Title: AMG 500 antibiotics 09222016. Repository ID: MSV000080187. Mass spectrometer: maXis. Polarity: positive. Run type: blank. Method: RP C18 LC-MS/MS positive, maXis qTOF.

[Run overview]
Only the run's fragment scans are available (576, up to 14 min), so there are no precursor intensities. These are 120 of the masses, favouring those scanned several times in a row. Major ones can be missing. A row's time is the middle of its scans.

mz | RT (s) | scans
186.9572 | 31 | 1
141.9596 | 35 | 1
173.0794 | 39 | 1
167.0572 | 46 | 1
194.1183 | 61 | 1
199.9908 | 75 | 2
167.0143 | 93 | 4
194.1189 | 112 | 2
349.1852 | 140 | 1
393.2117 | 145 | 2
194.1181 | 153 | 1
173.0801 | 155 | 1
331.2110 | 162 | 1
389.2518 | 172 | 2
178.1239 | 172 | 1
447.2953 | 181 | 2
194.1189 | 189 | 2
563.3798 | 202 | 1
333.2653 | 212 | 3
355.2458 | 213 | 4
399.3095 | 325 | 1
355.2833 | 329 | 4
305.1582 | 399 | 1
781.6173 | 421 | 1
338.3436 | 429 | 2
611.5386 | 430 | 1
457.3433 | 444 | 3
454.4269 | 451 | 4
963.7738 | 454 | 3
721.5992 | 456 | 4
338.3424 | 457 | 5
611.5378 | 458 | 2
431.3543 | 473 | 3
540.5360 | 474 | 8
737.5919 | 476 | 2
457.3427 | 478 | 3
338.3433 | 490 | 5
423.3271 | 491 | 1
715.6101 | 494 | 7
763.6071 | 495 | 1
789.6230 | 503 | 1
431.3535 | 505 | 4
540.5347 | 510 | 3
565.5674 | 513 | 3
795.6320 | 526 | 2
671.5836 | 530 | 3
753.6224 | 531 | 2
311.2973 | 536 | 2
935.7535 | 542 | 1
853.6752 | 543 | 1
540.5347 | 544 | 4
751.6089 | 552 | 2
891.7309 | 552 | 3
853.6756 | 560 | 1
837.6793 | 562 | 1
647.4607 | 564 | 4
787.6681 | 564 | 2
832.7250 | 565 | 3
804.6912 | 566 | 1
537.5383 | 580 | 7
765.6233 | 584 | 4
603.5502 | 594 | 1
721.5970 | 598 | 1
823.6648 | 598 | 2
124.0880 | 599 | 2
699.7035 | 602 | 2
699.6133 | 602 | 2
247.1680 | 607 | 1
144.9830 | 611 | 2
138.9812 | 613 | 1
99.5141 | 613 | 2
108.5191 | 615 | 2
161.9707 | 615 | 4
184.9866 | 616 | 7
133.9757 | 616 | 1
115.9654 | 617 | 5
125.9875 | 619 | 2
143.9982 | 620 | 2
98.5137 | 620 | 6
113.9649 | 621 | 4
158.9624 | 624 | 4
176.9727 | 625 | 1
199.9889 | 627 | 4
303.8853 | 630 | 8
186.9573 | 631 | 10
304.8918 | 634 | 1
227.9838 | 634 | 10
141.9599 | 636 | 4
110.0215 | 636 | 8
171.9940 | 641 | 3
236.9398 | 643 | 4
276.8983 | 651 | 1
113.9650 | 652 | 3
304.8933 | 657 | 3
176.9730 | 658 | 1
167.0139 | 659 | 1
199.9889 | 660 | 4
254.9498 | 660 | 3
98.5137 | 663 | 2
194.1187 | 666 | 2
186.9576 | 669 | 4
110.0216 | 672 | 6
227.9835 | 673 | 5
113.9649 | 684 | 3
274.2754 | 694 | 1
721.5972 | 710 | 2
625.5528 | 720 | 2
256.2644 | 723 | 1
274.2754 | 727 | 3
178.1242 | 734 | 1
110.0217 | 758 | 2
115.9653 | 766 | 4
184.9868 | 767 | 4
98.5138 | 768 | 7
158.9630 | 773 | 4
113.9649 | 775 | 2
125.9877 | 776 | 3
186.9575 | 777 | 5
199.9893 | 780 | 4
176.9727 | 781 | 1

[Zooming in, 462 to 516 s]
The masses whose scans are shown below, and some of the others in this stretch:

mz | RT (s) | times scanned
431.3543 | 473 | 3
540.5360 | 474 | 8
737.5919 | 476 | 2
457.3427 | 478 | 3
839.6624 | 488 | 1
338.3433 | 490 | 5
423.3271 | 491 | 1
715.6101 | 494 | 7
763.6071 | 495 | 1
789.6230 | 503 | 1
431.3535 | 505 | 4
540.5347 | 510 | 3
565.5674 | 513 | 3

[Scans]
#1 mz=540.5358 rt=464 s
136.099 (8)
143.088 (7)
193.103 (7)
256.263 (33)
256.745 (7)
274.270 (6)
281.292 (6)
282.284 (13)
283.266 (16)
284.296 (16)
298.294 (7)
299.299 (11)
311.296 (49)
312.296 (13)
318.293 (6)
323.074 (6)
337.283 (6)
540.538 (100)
Best ion formula, uncertain: C34H70NO3+.

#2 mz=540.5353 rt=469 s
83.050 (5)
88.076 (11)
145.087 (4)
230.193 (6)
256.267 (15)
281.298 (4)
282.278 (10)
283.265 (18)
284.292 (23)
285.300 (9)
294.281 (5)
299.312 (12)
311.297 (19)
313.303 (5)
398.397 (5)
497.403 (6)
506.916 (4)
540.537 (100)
Best ion formula, uncertain: C34H70NO3+. A better scan would help confirm this.

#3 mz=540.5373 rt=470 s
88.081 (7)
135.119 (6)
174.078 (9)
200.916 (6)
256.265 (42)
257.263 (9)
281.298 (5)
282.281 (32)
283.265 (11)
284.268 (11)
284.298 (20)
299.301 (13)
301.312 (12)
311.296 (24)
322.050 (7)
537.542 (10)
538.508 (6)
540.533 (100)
Best ion formula, uncertain: C34H70NO3+. A better scan would help confirm this.

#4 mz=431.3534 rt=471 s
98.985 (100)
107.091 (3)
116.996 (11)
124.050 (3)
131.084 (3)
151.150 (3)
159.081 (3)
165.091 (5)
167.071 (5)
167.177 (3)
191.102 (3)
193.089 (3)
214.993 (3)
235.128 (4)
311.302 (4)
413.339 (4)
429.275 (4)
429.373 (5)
Best ion formula, uncertain: C28H47O3+. A better scan would help confirm this. Some main peaks are unassigned, so the spectrum may be mixed.

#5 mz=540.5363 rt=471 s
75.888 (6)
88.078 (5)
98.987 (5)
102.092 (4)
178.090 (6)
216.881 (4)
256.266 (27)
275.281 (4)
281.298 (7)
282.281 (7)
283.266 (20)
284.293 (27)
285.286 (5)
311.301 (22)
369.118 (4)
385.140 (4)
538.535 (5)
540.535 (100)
Best ion formula, uncertain: C34H70NO3+.

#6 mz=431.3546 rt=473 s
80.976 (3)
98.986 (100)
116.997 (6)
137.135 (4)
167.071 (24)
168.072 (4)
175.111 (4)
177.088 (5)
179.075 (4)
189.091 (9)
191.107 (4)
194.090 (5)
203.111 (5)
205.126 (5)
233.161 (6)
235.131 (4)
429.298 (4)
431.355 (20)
Best ion formula, uncertain: C28H47O3+. A better scan would help confirm this. Some main peaks are unassigned, so the spectrum may be mixed.

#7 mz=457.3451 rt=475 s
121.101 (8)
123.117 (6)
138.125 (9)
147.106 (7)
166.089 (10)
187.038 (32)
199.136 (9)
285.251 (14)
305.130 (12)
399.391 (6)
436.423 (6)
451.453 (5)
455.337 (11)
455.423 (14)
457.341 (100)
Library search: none. Formula: undetermined.

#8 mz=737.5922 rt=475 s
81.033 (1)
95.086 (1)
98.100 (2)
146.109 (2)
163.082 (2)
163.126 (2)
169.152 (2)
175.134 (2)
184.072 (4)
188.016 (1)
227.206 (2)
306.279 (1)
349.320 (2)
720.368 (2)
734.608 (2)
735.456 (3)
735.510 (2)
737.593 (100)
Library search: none. Formula: undetermined.

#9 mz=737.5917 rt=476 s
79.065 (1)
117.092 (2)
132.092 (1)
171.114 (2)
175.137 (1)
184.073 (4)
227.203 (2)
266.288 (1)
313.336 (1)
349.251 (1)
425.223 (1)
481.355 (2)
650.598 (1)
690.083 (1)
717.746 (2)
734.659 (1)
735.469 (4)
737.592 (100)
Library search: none. Formula: undetermined.

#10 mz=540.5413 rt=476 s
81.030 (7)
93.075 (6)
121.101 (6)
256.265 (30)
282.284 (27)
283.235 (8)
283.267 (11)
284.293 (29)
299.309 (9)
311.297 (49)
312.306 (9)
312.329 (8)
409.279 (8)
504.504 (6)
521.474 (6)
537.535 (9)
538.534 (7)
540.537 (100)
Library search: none. Formula: undetermined.

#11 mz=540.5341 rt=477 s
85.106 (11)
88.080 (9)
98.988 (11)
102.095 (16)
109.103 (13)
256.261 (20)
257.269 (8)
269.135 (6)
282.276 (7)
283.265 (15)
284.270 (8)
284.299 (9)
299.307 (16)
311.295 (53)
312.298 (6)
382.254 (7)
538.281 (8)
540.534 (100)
Best ion formula, uncertain: C34H70NO3+.

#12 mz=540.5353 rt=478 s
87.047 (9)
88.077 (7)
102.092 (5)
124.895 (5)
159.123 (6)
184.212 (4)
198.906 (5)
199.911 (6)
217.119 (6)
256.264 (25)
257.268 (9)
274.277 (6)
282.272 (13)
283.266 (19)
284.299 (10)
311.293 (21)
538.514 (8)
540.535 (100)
Best ion formula, uncertain: C34H70NO3+. A better scan would help confirm this.

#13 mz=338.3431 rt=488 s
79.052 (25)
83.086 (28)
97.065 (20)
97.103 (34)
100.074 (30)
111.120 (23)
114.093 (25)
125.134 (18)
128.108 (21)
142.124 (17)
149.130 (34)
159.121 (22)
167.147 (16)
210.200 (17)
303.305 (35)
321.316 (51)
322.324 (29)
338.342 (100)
C22H44NO+; most likely C22H43NO as [M+H]+. No structure assigned.

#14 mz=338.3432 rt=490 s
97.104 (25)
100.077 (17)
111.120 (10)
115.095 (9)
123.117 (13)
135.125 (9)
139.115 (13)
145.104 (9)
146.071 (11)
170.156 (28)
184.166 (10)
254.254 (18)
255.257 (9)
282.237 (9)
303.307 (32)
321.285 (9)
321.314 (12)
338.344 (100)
Best ion formula, uncertain: C22H44NO+.

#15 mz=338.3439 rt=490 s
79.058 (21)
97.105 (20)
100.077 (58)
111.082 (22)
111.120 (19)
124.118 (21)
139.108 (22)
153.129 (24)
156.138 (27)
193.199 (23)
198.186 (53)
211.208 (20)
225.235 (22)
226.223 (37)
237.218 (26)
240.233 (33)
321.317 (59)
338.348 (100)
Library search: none. Formula: undetermined. Losses from the precursor: NH3 to 321.317.

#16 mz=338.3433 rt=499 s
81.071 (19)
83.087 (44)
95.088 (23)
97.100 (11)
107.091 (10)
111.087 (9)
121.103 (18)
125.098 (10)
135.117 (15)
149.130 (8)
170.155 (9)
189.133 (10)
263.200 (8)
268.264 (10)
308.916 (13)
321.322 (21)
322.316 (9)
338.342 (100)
Best ion formula, uncertain: C22H44NO+. A better scan would help confirm this.

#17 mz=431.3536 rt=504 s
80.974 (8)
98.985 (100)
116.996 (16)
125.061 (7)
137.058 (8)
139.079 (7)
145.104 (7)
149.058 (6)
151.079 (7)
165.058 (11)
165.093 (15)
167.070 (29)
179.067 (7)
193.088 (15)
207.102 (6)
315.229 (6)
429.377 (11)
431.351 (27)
Best ion formula, uncertain: C28H47O3+. A better scan would help confirm this. Some main peaks are unassigned, so the spectrum may be mixed.

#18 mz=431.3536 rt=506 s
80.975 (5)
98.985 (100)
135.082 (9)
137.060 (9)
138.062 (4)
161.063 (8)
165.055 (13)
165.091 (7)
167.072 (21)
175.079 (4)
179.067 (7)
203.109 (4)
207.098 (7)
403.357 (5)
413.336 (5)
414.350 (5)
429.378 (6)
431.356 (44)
Best ion formula, uncertain: C28H47O3+. A better scan would help confirm this. Some main peaks are unassigned, so the spectrum may be mixed.

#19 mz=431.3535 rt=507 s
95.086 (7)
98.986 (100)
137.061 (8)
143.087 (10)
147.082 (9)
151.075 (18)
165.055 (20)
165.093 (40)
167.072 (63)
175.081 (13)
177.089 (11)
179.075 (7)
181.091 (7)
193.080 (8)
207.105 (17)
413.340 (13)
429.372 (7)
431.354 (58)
Best ion formula, uncertain: C28H47O3+. A better scan would help confirm this. Some main peaks are unassigned, so the spectrum may be mixed.

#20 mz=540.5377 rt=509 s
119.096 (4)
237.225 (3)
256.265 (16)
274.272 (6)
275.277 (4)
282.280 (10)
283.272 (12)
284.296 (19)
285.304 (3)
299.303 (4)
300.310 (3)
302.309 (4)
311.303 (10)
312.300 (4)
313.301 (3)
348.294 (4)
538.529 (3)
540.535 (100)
Best ion formula, uncertain: C34H70NO3+. A better scan would help confirm this.

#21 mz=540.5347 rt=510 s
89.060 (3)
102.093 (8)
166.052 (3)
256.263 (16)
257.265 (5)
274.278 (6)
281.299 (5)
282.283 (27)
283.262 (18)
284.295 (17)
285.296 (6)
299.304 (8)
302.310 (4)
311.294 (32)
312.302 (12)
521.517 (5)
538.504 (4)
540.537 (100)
Best ion formula, uncertain: C34H70NO3+.
Assigned peaks:
256.263: C16H34NO+
283.262: C18H35O2+
284.295: C18H38NO+
311.294: C20H39O2+

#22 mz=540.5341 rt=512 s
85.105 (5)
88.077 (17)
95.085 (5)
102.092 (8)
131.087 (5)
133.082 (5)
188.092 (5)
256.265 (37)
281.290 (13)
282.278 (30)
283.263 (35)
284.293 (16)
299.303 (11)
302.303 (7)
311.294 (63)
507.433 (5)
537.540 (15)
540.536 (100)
Best ion formula, uncertain: C34H70NO3+.
Assigned peaks:
95.085: C7H11+
102.092: C5H12NO+
256.265: C16H34NO+
282.278: C18H36NO+
283.263: C18H35O2+
284.293: C18H38NO+
311.294: C20H39O2+
540.536: C34H70NO3+ precursor

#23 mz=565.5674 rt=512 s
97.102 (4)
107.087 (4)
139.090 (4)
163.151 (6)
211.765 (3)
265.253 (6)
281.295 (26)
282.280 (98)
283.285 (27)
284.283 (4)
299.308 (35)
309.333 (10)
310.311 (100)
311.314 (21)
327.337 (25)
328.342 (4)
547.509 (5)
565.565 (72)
Likely N-[2-(hexadecanoylamino)ethyl]octadecanamide, CCCCCCCCCCCCCCCCCC(=O)NCCNC(=O)CCCCCCCCCCCCCCC or a close isomer (C36H72N2O2, [M+H]+). A better scan would help confirm this.
Assigned peaks:
265.253: C18H33O+
281.295: C18H37N2+
282.280: C18H36NO+
310.311: C20H40NO+
327.337: C20H43N2O+
565.565: C36H73N2O2+ precursor

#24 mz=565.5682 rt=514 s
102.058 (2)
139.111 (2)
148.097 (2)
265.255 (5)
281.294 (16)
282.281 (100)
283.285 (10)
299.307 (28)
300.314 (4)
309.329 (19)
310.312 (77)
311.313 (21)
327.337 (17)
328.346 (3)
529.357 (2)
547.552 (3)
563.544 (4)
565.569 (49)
The ion is C36H73N2O2+. A better scan would help confirm this.

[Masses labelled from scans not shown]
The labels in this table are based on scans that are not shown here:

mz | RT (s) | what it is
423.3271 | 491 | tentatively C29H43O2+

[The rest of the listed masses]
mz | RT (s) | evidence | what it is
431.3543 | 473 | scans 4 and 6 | tentatively C28H47O3+ (the spectrum may be mixed)
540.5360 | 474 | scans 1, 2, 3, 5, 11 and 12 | tentatively C34H70NO3+
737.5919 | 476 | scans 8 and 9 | unknown
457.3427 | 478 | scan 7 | unknown
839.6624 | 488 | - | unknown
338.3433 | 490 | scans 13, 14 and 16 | probably C22H43NO [M+H]+
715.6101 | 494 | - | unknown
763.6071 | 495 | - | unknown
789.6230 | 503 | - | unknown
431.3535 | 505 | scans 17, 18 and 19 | tentatively C28H47O3+ (the spectrum may be mixed)
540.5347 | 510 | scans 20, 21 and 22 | tentatively C34H70NO3+
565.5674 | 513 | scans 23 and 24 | likely N-[2-(hexadecanoylamino)ethyl]octadecanamide or an isomer, C36H72N2O2 [M+H]+, usually a lab contaminant